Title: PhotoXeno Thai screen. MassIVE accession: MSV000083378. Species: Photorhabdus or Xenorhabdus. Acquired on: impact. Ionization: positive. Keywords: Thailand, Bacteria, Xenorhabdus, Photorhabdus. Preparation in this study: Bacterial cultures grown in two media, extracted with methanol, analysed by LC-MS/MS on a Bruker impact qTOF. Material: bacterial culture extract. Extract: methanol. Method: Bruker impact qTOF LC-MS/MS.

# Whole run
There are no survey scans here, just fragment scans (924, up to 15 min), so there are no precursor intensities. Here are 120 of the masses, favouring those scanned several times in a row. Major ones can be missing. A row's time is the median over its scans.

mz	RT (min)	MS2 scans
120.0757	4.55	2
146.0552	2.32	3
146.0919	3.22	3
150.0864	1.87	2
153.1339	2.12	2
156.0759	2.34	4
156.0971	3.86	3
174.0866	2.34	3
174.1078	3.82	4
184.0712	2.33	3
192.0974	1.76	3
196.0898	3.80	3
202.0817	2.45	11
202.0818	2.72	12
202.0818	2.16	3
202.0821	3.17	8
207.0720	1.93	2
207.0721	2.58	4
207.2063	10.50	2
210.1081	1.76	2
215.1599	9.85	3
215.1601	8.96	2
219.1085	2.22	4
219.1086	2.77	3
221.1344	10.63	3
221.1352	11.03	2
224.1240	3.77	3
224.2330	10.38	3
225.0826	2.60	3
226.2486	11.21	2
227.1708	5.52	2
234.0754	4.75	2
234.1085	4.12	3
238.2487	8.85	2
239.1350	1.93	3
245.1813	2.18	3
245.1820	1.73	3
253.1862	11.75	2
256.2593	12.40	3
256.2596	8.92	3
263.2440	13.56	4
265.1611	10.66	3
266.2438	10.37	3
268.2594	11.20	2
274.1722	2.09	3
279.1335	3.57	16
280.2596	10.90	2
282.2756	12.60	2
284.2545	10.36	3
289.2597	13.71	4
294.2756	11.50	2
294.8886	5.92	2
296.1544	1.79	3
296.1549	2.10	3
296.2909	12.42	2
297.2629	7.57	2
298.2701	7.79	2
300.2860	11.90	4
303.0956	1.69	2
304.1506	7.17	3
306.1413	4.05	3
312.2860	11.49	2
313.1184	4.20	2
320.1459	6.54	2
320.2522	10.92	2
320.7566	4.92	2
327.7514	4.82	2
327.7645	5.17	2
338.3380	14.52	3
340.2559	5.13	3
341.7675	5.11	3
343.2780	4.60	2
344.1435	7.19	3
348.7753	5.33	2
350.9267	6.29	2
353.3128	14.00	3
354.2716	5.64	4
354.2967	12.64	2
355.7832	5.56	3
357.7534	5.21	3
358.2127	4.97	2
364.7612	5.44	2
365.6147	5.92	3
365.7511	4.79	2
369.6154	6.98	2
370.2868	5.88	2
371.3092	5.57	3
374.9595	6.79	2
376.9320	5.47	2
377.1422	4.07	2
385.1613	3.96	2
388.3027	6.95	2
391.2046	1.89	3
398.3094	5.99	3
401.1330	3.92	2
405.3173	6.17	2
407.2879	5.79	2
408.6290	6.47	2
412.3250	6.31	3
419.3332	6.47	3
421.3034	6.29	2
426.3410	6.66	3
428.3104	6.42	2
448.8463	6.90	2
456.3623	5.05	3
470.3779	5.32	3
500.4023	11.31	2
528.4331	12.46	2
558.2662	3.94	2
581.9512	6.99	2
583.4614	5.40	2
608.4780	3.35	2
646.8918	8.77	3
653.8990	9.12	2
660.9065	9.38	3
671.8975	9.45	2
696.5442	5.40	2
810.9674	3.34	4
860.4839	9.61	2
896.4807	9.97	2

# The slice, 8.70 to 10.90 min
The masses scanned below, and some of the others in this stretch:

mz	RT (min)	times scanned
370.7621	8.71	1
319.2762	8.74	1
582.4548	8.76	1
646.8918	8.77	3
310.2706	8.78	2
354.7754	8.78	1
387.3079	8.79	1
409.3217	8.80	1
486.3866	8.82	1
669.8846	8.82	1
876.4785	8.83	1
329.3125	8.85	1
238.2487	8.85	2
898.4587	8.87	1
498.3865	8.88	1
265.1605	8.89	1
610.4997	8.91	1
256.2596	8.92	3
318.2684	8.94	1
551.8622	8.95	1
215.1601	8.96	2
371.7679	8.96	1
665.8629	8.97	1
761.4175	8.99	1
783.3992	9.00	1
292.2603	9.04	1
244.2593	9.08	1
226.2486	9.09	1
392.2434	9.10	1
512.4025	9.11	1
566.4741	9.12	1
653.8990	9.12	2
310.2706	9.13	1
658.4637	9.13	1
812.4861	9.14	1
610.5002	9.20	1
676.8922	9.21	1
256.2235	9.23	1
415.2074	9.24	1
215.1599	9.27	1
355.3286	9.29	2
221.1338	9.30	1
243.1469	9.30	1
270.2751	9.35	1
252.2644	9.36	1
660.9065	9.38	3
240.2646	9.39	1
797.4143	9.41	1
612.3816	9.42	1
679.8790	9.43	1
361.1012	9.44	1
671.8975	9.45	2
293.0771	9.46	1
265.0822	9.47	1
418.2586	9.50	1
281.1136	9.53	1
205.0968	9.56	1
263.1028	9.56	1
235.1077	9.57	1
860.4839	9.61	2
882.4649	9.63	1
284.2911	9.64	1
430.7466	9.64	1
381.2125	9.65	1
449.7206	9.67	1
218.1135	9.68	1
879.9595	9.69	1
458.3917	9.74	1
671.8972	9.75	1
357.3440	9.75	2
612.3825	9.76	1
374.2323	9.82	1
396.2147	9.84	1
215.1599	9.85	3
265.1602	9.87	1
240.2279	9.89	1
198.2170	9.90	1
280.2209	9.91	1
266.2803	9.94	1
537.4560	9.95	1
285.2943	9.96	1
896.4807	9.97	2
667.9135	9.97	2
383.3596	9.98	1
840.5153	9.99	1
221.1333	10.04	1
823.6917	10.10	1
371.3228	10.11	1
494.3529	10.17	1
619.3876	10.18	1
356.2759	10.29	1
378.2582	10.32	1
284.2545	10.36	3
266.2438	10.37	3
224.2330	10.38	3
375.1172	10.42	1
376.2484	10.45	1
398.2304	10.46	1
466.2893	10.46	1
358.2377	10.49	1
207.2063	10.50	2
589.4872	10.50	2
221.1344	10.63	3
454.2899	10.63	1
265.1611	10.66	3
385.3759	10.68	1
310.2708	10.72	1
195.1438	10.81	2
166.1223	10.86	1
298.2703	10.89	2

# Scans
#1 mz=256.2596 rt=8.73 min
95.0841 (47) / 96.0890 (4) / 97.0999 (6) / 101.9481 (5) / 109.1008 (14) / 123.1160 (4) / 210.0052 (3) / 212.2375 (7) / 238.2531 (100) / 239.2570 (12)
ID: By mass alone: 97.0999 C7H13+. Tentative formulas, best first: C16H34NO+ 0.31.

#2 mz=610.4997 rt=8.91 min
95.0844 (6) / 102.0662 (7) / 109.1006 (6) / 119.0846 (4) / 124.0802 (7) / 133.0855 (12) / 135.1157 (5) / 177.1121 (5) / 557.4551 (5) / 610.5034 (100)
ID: Ion C36H68NO6+, likely [M+NH4]+ of C36H64O6; structure open. Confidence 0.79.
Assigned peaks: m/z 610.5034 precursor; m/z 557.4551 C36H61O4+; m/z 135.1157 C10H15+; m/z 119.0846 C9H11+; m/z 109.1006 C8H13+; m/z 95.0844 C7H11+

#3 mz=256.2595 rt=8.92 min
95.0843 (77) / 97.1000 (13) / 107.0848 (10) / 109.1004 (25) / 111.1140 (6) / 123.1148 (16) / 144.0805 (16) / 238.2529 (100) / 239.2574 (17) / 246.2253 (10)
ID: Ion formula probably C16H34NO+. This scan alone may not settle the call. Confidence 0.75.
Assigned peaks: m/z 238.2529 C16H32N+; m/z 123.1148 C9H15+; m/z 109.1004 C8H13+; m/z 107.0848 C8H11+; m/z 97.1000 C7H13+; m/z 95.0843 C7H11+

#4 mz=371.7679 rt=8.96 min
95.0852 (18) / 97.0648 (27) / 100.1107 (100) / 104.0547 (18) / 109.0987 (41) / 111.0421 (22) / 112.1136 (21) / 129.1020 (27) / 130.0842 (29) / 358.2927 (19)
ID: By mass alone: 100.1107 C6H14N+.

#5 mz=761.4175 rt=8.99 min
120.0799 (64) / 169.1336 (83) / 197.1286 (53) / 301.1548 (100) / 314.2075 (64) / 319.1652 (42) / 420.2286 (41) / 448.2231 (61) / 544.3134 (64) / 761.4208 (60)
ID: Ion C41H57N6O8+, likely [M+H]+ of C41H56N6O8; structure open. Confidence 1.00. Class: Peptidomimetics.
Assigned peaks: m/z 761.4208 precursor; m/z 197.1286 C10H17N2O2+; m/z 169.1336 C9H17N2O+; m/z 120.0799 C8H10N+
Structure candidates for C41H56N6O8 [M+H]+, most likely first: 0.13 xentrivalpeptide Q, CC(C)C(NC(=O)Cc1ccccc1)C(=O)NC1C(=O)NC(Cc2ccccc2)C(=O)N2CCCC2C(=O)NC(C(C)C)C(=O)NC(C(C)C)C(=O)OC1C; 0.87 something else

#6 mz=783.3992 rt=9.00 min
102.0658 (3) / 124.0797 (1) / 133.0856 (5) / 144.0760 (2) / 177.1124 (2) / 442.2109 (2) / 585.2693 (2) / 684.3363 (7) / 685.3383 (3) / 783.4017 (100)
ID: Comes out with scan 5, and together they fit one molecule, C41H56N6O8, as [M+H]+ there and [M+Na]+ here. That would make the ion C41H56N6NaO8+.
Assigned peaks: m/z 783.4017 precursor; m/z 102.0658 C3H8N3O+

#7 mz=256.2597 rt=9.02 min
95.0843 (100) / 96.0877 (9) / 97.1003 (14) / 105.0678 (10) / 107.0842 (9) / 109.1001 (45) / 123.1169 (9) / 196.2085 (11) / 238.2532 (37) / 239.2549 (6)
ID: Ion C16H34NO+, likely [M+H]+ of C16H33NO; structure open. This scan alone may not settle the call. Confidence 0.75.
Assigned peaks: m/z 238.2532 C16H32N+; m/z 123.1169 C9H15+; m/z 109.1001 C8H13+; m/z 107.0842 C8H11+; m/z 97.1003 C7H13+; m/z 95.0843 C7H11+

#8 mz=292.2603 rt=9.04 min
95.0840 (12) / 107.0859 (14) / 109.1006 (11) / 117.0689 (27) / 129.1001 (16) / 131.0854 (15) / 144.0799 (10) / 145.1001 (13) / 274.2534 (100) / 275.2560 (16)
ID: Ion formula probably C19H34NO+. Confidence 0.84.
Assigned peaks: m/z 274.2534 C19H32N+; m/z 145.1001 C11H13+; m/z 131.0854 C10H11+; m/z 117.0689 C9H9+; m/z 109.1006 C8H13+; m/z 107.0859 C8H11+; m/z 95.0840 C7H11+

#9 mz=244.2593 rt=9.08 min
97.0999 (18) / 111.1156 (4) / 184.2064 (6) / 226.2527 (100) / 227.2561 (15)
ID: Tentative formulas, best first: C15H34NO+ 0.77. The first would be C15H33NO as [M+H]+. Assuming C15H34NO+: fragments: 226.2527 C15H32N+, 184.2064 C12H26N+, 111.1156 C8H15+, 97.0999 C7H13+.

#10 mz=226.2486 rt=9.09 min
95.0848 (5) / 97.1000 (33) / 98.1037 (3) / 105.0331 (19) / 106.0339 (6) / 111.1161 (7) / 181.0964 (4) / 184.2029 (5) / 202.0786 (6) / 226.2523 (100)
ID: Losses from the precursor: C3H6 to 184.2029.

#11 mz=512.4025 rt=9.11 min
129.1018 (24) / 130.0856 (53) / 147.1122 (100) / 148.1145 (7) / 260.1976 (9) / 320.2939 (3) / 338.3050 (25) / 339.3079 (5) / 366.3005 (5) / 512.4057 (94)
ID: Ion C28H54N3O5+, likely [M+H]+ of C28H53N3O5; structure open. Confidence 0.83.
Assigned peaks: m/z 512.4057 precursor; m/z 366.3005 C22H40NO3+; m/z 338.3050 C21H40NO2+; m/z 147.1122 C6H15N2O2+; m/z 130.0856 C6H12NO2+; m/z 129.1018 C6H13N2O+

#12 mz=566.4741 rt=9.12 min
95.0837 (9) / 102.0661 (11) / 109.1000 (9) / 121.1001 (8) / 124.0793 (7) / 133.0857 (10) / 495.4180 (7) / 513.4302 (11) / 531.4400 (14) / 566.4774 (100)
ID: Ion C34H64NO5+, likely [M+NH4]+ of C34H60O5; structure open. Confidence 0.78.
Assigned peaks: m/z 566.4774 precursor; m/z 531.4400 C34H59O4+; m/z 513.4302 C34H57O3+; m/z 495.4180 C34H55O2+; m/z 121.1001 C9H13+; m/z 109.1000 C8H13+; m/z 95.0837 C7H11+

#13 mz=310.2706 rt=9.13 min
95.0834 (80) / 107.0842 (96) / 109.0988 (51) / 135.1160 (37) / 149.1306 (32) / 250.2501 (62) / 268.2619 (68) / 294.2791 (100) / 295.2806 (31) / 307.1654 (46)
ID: Ion formula probably C19H36NO2+.

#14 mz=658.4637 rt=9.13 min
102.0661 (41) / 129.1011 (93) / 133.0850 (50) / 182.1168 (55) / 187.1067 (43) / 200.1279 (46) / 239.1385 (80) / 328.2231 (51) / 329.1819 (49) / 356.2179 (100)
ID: Ion formula probably C32H68NO12+. This spectrum alone may not be enough to confirm it. Confidence 0.54.
Assigned peaks: m/z 356.2179 C22H30NO3+; m/z 328.2231 C21H30NO2+; m/z 200.1279 C10H18NO3+; m/z 182.1168 C10H16NO2+; m/z 133.0850 C6H13O3+

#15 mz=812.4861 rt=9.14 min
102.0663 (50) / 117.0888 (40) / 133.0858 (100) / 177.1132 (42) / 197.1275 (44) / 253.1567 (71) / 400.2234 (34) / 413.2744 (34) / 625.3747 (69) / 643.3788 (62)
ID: Ion formula probably C42H66N7O9+. Confidence 0.81.
Assigned peaks: m/z 253.1567 C18H21O+; m/z 197.1275 C10H17N2O2+; m/z 102.0663 C3H8N3O+
Structure candidates for C42H65N7O9 [M+H]+, most likely first: 0.37 Xentrivalpeptide D, CCCC(=O)NC(C(=O)NC1C(=O)NC(Cc2ccccc2)C(=O)N2CCCC2C(=O)NC(C(C)C)C(=O)NC(C(C)C)C(=O)NC(C(C)C)C(=O)OC1C)C(C)C; 0.63 something else

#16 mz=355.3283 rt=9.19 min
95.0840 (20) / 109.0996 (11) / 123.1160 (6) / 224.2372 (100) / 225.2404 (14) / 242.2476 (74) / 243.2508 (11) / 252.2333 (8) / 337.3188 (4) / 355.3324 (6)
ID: Tentative formulas, best first: C21H43N2O2+ 0.89. The first would be C21H42N2O2 as [M+H]+. Assuming C21H43N2O2+: assigned ions: 337.3188 C21H41N2O+, 252.2333 C16H30NO+, 242.2476 C15H32NO+, 224.2372 C15H30N+, 123.1160 C9H15+, 109.0996 C8H13+, 95.0840 C7H11+.

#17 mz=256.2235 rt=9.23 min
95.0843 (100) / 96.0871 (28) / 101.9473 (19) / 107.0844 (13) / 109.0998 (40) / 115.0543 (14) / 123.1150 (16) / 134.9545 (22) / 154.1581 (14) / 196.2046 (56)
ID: Ion formula probably C15H30NO2+. Confidence 0.83.
Assigned peaks: m/z 196.2046 C13H26N+; m/z 154.1581 C10H20N+; m/z 123.1150 C9H15+; m/z 109.0998 C8H13+; m/z 107.0844 C8H11+; m/z 95.0843 C7H11+

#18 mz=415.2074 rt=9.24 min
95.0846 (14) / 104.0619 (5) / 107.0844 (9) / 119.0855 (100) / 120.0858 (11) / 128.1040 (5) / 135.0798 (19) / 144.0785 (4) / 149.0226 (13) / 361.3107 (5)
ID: [M+Na]+ of C22H32O6; best candidate, uncertain: CC(=O)OC1(C)C(OC(=O)C2(C)OC2C)CCC2(C)CC(=O)C(=C(C)C)CC21. Confidence 0.52.
Assigned peaks: m/z 149.0226 C8H5O3+; m/z 135.0798 C9H11O+; m/z 119.0855 C9H11+; m/z 95.0846 C7H11+
Structure candidates for C22H32O6 [M+Na]+, most likely first: 0.52 CC(=O)OC1(C)C(OC(=O)C2(C)OC2C)CCC2(C)CC(=O)C(=C(C)C)CC21; 0.48 something else

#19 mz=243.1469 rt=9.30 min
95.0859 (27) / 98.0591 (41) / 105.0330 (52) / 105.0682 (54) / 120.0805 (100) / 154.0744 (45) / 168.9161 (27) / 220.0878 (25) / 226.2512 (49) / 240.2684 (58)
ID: The ion is C15H19N2O+. This scan alone may not settle the call. Much of the strong signal is not assigned to this ion.

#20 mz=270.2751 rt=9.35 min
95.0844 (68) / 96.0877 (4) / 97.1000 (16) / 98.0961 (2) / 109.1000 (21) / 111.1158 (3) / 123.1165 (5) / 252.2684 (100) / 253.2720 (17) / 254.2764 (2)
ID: Ion formula probably C17H36NO+. This scan alone may not settle the call. Confidence 0.66.
Assigned peaks: m/z 252.2684 C17H34N+; m/z 123.1165 C9H15+; m/z 109.1000 C8H13+; m/z 97.1000 C7H13+; m/z 95.0844 C7H11+

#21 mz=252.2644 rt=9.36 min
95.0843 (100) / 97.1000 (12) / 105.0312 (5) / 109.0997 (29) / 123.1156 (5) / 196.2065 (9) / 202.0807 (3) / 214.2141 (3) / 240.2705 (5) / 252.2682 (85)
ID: By mass alone: 97.1000 C7H13+. Tentative formulas, best first: C17H34N+ 0.39.

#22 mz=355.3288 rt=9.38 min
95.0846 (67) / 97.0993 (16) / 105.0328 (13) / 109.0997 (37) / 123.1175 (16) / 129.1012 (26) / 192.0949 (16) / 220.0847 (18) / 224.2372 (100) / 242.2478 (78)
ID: Tentative formulas, best first: C21H43N2O2+ 0.90. The first would be C21H42N2O2 as [M+H]+. Assuming C21H43N2O2+: assigned ions: 242.2478 C15H32NO+, 224.2372 C15H30N+, 129.1012 C6H13N2O+, 123.1175 C9H15+, 109.0997 C8H13+, 105.0328 C7H5O+, 97.0993 C7H13+, 95.0846 C7H11+.

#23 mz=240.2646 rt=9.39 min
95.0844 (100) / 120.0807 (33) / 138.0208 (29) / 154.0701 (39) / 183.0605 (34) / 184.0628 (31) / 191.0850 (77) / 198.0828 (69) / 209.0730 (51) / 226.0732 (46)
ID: Unassigned.

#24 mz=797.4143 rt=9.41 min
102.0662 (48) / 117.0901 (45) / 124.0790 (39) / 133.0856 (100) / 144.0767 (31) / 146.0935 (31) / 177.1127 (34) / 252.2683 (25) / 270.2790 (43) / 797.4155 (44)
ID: Ion formula probably C42H58N6NaO8+. Another ion of the same compound would help confirm this. Confidence 0.64.
Assigned peaks: m/z 797.4155 precursor; m/z 270.2790 C17H36NO+; m/z 252.2683 C17H34N+; m/z 146.0935 C8H13NNa+; m/z 117.0901 C6H13O2+; m/z 102.0662 C3H8N3O+

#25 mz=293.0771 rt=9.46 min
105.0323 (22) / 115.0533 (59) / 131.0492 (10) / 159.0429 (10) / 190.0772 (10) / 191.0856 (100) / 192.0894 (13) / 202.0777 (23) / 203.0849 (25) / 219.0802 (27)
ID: Ion C18H13O4+, likely [M+H]+ of C18H12O4; structure open. This scan alone may not settle the call. Confidence 0.77.
Assigned peaks: m/z 219.0802 C16H11O+; m/z 203.0849 C16H11+; m/z 191.0856 C15H11+; m/z 159.0429 C10H7O2+; m/z 131.0492 C9H7O+; m/z 115.0533 C9H7+; m/z 105.0323 C7H5O+
Structure candidates for C18H12O4 [M+H]+, most likely first: 0.13 O=C1OC(=O)C2C1C1OC2(c2ccccc2)c2ccccc21; 0.11 Ralfuranone I, O=C(O)C1=C(c2ccccc2)C(=Cc2ccccc2)C(=O)O1; 0.03 3,6-diphenylcyclohexane-1,2,4,5-tetrone, O=C1C(=O)C(c2ccccc2)C(=O)C(=O)C1c1ccccc1; 0.73 something else

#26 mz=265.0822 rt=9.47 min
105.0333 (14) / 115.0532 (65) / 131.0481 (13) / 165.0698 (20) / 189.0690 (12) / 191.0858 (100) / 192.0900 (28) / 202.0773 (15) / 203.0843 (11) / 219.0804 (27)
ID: Ion C17H13O3+, likely [M+H]+ of C17H12O3; structure open. Confidence 0.85.
Assigned peaks: m/z 219.0804 C16H11O+; m/z 203.0843 C16H11+; m/z 191.0858 C15H11+; m/z 189.0690 C15H9+; m/z 165.0698 C13H9+; m/z 131.0481 C9H7O+; m/z 115.0532 C9H7+; m/z 105.0333 C7H5O+
Structure candidates, most likely first: 0.05 Ralfuranone J, O=C1OC(O)C(c2ccccc2)=C1C(O)c1ccccc1 as [M+H-H2O]+; 0.04 O=C1OC(=O)C(c2ccccc2)=C1Cc1ccccc1 as [M+H]+; 0.03 4,5-diphenylfuran-3-carboxylic acid, O=C(O)c1coc(-c2ccccc2)c1-c1ccccc1 as [M+H]+; 0.88 something else

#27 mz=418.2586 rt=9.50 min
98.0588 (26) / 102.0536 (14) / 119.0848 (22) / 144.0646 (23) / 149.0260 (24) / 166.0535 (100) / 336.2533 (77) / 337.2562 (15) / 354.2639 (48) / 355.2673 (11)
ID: Tentative formulas, best first: C21H40NO5S+ 0.77. The first would be C21H39NO5S as [M+H]+. Assuming C21H40NO5S+: assigned ions: 354.2639 C20H36NO4+, 166.0535 C5H12NO3S+, 149.0260 C5H9O3S+, 144.0646 C6H10NO3+, 119.0848 C9H11+, 102.0536 C4H8NO2+, 98.0588 C5H8NO+.

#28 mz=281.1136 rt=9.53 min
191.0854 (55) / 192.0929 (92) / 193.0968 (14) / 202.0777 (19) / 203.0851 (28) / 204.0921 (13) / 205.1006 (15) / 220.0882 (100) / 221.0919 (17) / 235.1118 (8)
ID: Formula only (level 4): C18H16O3, [M+H]+.
Assigned peaks: m/z 235.1118 C17H15O+; m/z 205.1006 C16H13+; m/z 203.0851 C16H11+; m/z 191.0854 C15H11+

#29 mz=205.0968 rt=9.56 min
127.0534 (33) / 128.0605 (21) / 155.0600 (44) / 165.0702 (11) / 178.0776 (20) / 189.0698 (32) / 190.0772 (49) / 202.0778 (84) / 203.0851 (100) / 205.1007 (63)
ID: Ion formula probably C16H13+.

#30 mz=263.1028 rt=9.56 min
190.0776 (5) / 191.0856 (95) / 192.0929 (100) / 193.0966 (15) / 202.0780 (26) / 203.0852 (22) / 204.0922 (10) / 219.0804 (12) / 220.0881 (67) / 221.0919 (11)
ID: Appears at about the same time as scan 28, and the two masses fit one molecule, C18H16O3, as [M+H]+ there and [M+H-H2O]+ here. Without that clue: Tentative formulas, best first: C18H15O2+ 0.29; C10H19N2O4S+ 0.09.

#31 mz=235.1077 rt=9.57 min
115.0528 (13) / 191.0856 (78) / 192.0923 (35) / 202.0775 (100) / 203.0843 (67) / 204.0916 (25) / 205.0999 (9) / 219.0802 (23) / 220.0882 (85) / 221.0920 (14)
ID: Tentative formulas, best first: C17H15O+ 0.43.

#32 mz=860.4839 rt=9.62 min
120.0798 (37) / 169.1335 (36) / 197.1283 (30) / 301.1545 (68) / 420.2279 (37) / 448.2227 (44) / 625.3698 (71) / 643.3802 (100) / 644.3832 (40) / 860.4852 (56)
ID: [M+H]+ of xentrivalpeptide A (C46H65N7O9); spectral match. CC(C)C(NC(=O)Cc1ccccc1)C(=O)NC1C(=O)NC(Cc2ccccc2)C(=O)N2CCCC2C(=O)NC(C(C)C)C(=O)NC(C(C)C)C(=O)NC(C(C)C)C(=O)OC1C. (Organic acids and derivatives / Peptidomimetics).
Assigned peaks: m/z 860.4852 precursor; m/z 197.1283 C10H17N2O2+; m/z 169.1335 C9H17N2O+; m/z 120.0798 C8H10N+ phenylalanine immonium

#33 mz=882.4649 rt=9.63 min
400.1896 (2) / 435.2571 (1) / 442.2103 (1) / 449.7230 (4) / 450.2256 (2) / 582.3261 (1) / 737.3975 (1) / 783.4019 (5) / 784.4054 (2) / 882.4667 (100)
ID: Appears at about the same time as scan 32, and the two masses fit one molecule, C46H65N7O9, as [M+H]+ there and [M+Na]+ here. Tentatively xentrivalpeptide A, CC(C)C(NC(=O)Cc1ccccc1)C(=O)NC1C(=O)NC(Cc2ccccc2)C(=O)N2CCCC2C(=O)NC(C(C)C)C(=O)NC(C(C)C)C(=O)NC(C(C)C)C(=O)OC1C or a related isomer (C46H65N7O9, [M+Na]+). Confidence 0.56. Class: Peptidomimetics. Another ion of the same compound would help confirm this.

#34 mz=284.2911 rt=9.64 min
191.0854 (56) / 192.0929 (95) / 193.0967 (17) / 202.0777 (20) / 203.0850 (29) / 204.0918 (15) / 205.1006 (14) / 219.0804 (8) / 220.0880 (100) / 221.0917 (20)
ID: Ion formula probably C18H38NO+. This scan alone may not settle the call. Much of the strong signal is not assigned to this ion.

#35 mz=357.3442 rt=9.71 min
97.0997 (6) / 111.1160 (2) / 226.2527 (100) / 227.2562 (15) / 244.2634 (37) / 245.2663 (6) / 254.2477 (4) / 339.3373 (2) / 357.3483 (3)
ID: Ion formula probably C21H45N2O2+. Confidence 0.50.
Assigned peaks: m/z 357.3483 precursor; m/z 244.2634 C15H34NO+; m/z 226.2527 C15H32N+; m/z 97.0997 C7H13+

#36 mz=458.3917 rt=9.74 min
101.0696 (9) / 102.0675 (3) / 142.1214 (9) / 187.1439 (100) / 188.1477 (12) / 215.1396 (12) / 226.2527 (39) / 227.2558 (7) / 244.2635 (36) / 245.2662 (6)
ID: By mass alone: 101.0696 C4H9N2O+. Tentative formulas, best first: C25H52N3O4+ 0.11.

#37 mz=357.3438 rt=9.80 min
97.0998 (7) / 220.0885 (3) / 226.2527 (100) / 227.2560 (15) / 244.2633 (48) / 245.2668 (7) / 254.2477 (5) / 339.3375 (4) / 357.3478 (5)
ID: Ion formula probably C21H45N2O2+. Confidence 0.50.
Assigned peaks: m/z 357.3478 precursor; m/z 254.2477 C16H32NO+; m/z 244.2633 C15H34NO+; m/z 226.2527 C15H32N+; m/z 97.0998 C7H13+

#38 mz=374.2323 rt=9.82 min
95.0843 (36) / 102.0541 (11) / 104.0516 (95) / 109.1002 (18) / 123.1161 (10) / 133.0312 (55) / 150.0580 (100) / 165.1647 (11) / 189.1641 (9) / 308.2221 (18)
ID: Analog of 3-hydroxytetradecanoyl cysteine (CCCCCCCCCCCC(O)CC(=O)NC(CS)C(=O)O); mass difference +26.0157, +C2H2. So [M+H]+ of C19H35NO4S. The link is tentative.
Assigned peaks: m/z 150.0580 C5H12NO2S+; m/z 133.0312 C5H9O2S+; m/z 123.1161 C9H15+; m/z 109.1002 C8H13+; m/z 104.0516 C4H10NS+; m/z 102.0541 C4H8NO2+; m/z 95.0843 C7H11+

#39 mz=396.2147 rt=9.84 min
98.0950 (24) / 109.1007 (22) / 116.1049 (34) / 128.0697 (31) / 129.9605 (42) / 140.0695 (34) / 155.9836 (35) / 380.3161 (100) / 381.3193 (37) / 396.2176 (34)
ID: Appears at about the same time as scan 38, and together they fit one molecule, C19H35NO4S, as [M+H]+ there and [M+Na]+ here. From this scan alone: By mass alone: 98.0950 C6H12N+.

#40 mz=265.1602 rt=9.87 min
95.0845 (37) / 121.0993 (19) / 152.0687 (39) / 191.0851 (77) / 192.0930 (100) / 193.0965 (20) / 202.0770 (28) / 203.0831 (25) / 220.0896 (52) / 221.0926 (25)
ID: No confident match or formula.

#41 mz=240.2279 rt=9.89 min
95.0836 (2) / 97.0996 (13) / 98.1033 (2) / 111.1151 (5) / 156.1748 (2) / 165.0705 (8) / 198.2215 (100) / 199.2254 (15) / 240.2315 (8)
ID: Ion C15H30NO+, likely [M+H]+ of C15H29NO; structure open. Confidence 0.74.
Assigned peaks: m/z 240.2315 precursor; m/z 198.2215 C13H28N+; m/z 111.1151 C8H15+; m/z 97.0996 C7H13+

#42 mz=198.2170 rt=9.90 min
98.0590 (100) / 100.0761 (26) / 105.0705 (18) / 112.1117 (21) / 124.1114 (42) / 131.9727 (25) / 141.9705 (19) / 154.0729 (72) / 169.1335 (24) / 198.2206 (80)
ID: Not annotated.

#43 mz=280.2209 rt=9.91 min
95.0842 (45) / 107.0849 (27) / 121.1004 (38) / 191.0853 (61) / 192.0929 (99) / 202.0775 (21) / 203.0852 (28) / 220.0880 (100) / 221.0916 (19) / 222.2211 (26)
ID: Ion formula probably C15H31NNaO2+. Another ion of the same compound would help confirm this. Much of the strong signal is not assigned to this ion.

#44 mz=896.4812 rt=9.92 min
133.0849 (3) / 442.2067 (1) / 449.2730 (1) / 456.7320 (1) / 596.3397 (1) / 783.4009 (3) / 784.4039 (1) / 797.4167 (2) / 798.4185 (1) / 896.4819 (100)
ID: Ion formula probably C47H67N7NaO9+. This scan alone may not settle the call. Confidence 0.68.
Structure candidates for C47H67N7O9 [M+Na]+, most likely first: 0.28 Xentrivalpeptide N, CCC(C)C1NC(=O)C(C(C)C)NC(=O)C2CCCN2C(=O)C(Cc2ccccc2)NC(=O)C(NC(=O)C(NC(=O)Cc2ccccc2)C(C)C)C(C)OC(=O)C(C(C)C)NC1=O; 0.72 something else

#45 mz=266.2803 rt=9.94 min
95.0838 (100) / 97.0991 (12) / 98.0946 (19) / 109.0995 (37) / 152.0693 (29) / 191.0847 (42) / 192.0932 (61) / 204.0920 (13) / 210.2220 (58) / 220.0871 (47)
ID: Ion formula probably C18H36N+. Another ion of the same compound would help confirm this. Confidence 0.73.
Assigned peaks: m/z 210.2220 C14H28N+; m/z 109.0995 C8H13+; m/z 98.0946 C6H12N+; m/z 97.0991 C7H13+; m/z 95.0838 C7H11+

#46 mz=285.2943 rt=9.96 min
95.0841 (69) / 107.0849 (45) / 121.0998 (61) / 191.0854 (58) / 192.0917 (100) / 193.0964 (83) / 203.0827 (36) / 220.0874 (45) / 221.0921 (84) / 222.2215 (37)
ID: Ion formula probably C18H38NO+. What was isolated is the M+1 isotope of that ion.

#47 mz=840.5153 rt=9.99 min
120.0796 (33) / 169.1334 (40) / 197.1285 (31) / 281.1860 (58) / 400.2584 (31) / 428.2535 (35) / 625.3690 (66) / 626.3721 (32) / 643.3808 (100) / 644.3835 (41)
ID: Tentatively Xentrivalpeptide G, CCCCCC(=O)NC(C(=O)NC1C(=O)NC(Cc2ccccc2)C(=O)N2CCCC2C(=O)NC(C(C)C)C(=O)NC(C(C)C)C(=O)NC(C(C)C)C(=O)OC1C)C(C)C or a related isomer (C44H69N7O9, [M+H]+). Confidence 0.52. Class: Peptidomimetics.
Assigned peaks: m/z 197.1285 C10H17N2O2+; m/z 169.1334 C9H17N2O+; m/z 120.0796 C8H10N+
Structure candidates for C44H69N7O9 [M+H]+, most likely first: 0.26 Xentrivalpeptide G, CCCCCC(=O)NC(C(=O)NC1C(=O)NC(Cc2ccccc2)C(=O)N2CCCC2C(=O)NC(C(C)C)C(=O)NC(C(C)C)C(=O)NC(C(C)C)C(=O)OC1C)C(C)C; 0.11 CC(C)C(NC(=O)CC(C)(C)C)C(=O)NC1C(=O)NC(Cc2ccccc2)C(=O)N2CCCC2C(=O)NC(C(C)C)C(=O)NC(C(C)C)C(=O)NC(C(C)C)C(=O)OC1C; 0.63 something else

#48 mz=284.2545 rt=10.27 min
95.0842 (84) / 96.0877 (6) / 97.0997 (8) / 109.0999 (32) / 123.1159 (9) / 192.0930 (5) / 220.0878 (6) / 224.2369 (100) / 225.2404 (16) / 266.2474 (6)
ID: Ion formula probably C17H34NO2+. This scan alone may not settle the call. Confidence 0.77.
Assigned peaks: m/z 266.2474 C17H32NO+; m/z 224.2369 C15H30N+; m/z 123.1159 C9H15+; m/z 109.0999 C8H13+; m/z 97.0997 C7H13+; m/z 95.0842 C7H11+

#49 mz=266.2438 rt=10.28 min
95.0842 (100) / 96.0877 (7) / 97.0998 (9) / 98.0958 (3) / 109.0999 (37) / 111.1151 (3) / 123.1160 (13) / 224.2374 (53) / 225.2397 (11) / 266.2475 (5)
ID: By mass alone: 97.0998 C7H13+. Tentative formulas, best first: C17H32NO+ 0.39.

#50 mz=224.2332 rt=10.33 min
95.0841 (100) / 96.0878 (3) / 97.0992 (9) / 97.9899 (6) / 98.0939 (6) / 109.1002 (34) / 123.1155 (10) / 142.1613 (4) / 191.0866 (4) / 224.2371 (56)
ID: Ion formula probably C15H30N+. Confidence 0.75.
Assigned peaks: m/z 224.2371 precursor; m/z 123.1155 C9H15+; m/z 109.1002 C8H13+; m/z 97.0992 C7H13+; m/z 95.0841 C7H11+

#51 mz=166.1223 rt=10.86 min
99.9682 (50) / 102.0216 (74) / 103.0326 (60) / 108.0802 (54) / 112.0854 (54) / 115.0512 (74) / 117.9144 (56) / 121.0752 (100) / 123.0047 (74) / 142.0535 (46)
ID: Ion formula probably C10H16NO+. Much of the strong signal is not assigned to this ion.

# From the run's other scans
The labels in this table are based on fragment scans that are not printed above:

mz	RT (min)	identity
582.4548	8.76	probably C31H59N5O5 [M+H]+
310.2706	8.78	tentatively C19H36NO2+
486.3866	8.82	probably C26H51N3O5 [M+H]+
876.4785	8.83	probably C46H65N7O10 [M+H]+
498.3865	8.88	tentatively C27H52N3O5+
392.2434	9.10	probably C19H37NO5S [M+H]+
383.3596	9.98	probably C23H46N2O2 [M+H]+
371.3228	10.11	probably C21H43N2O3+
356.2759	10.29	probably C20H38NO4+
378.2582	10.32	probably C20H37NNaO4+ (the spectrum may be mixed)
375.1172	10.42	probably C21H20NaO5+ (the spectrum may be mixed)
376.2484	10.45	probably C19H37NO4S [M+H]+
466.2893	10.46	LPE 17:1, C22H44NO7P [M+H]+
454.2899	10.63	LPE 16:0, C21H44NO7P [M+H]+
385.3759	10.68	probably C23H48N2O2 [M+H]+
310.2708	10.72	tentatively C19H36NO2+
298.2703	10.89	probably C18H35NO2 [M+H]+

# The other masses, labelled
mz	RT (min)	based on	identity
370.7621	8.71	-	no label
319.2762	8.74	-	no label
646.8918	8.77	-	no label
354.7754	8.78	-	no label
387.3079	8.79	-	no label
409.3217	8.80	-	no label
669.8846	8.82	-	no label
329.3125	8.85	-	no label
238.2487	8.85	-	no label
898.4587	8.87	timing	probably [M+Na]+ of the molecule that gives 876.4785 (C46H65N7O10)
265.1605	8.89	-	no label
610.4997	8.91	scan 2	probably C36H64O6 [M+NH4]+
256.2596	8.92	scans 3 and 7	probably C16H33NO [M+H]+
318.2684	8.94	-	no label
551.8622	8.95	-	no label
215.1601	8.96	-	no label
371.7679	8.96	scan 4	no label
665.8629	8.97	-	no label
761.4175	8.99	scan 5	probably C41H56N6O8 [M+H]+
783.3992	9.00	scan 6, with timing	probably [M+Na]+ of the molecule that gives 761.4175 (C41H56N6O8)
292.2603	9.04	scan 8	tentatively C19H34NO+
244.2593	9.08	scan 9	no label
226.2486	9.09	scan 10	no label
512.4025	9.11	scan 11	probably C28H53N3O5 [M+H]+
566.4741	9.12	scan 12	probably C34H60O5 [M+NH4]+
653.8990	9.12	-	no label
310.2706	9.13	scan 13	tentatively C19H36NO2+
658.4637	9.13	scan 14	tentatively C32H68NO12+
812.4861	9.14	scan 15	tentatively C42H66N7O9+
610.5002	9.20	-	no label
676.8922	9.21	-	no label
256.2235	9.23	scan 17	tentatively C15H30NO2+
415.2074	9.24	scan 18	tentatively CC(=O)OC1(C)C(OC(=O)C2(C)OC2C)CCC2(C)CC(=O)C(=C(C)C)CC21, C22H32O6 [M+Na]+
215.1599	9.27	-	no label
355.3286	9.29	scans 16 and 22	no label
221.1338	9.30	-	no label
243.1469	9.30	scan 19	probably C15H19N2O+ (the spectrum may be mixed)
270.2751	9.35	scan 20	tentatively C17H36NO+
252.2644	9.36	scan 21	no label
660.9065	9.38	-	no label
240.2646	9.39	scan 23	no label
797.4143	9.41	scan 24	tentatively C42H58N6NaO8+
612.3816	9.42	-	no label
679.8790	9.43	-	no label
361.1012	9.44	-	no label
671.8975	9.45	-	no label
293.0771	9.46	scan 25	probably C18H12O4 [M+H]+
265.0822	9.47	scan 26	probably C17H12O3 [M+H]+
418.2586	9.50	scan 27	no label
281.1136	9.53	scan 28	probably C18H16O3 [M+H]+
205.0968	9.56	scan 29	tentatively C16H13+
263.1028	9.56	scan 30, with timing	probably [M+H-H2O]+ of the molecule that gives 281.1136 (C18H16O3)
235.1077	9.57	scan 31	no label
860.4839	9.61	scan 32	putatively xentrivalpeptide A, C46H65N7O9 [M+H]+
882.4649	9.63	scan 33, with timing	probably [M+Na]+ of the molecule that gives 860.4839 (putatively xentrivalpeptide A)
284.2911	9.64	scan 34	tentatively C18H38NO+ (the spectrum may be mixed)
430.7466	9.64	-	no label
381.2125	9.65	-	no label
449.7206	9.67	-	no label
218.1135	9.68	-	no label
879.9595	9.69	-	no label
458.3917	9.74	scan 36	no label
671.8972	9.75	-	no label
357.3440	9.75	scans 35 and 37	tentatively C21H45N2O2+
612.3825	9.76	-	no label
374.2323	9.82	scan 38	probably C19H35NO4S [M+H]+
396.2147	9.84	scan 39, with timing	probably [M+Na]+ of the molecule that gives 374.2323 (C19H35NO4S)
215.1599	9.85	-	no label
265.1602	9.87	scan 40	no label
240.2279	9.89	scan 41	probably C15H29NO [M+H]+
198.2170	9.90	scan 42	no label
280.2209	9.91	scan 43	tentatively C15H31NNaO2+ (the spectrum may be mixed)
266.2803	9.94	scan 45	tentatively C18H36N+
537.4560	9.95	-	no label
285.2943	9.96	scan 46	perhaps an isotope peak of C18H38NO+
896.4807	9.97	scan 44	tentatively C47H67N7NaO9+
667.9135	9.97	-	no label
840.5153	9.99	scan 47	tentatively Xentrivalpeptide G or an isomer, C44H69N7O9 [M+H]+
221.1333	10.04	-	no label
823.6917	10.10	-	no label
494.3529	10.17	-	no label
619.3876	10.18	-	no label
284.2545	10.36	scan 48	tentatively C17H34NO2+
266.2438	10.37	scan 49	no label
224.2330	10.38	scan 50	tentatively C15H30N+
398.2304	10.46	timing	probably [M+Na]+ of the molecule that gives 376.2484 (C19H37NO4S)
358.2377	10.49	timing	probably [M+H-H2O]+ of the molecule that gives 376.2484 (C19H37NO4S)
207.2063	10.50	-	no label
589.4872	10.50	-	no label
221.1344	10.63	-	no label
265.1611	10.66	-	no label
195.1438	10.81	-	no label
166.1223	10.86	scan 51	tentatively C10H16NO+ (the spectrum may be mixed)

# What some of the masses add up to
- At 8.83 min, 2 masses probably come from one molecule, C46H65N7O10: 876.4785 [M+H]+ and 898.4587 [M+Na]+.
- At 8.99 min, 2 masses probably come from one molecule, C41H56N6O8: 761.4175 [M+H]+ and 783.3992 [M+Na]+.
- At 9.53 min, 2 masses probably come from one molecule, C18H16O3: 281.1136 [M+H]+ and 263.1028 [M+H-H2O]+.
- At 9.61 min, 2 masses probably come from one molecule, putatively xentrivalpeptide A (C46H65N7O9): 860.4839 [M+H]+ and 882.4649 [M+Na]+.
- At 9.82 min, 2 masses probably come from one molecule, C19H35NO4S: 374.2323 [M+H]+ and 396.2147 [M+Na]+.
- At 10.45 min, 3 masses probably come from one molecule, C19H37NO4S: 376.2484 [M+H]+, 398.2304 [M+Na]+ and 358.2377 [M+H-H2O]+.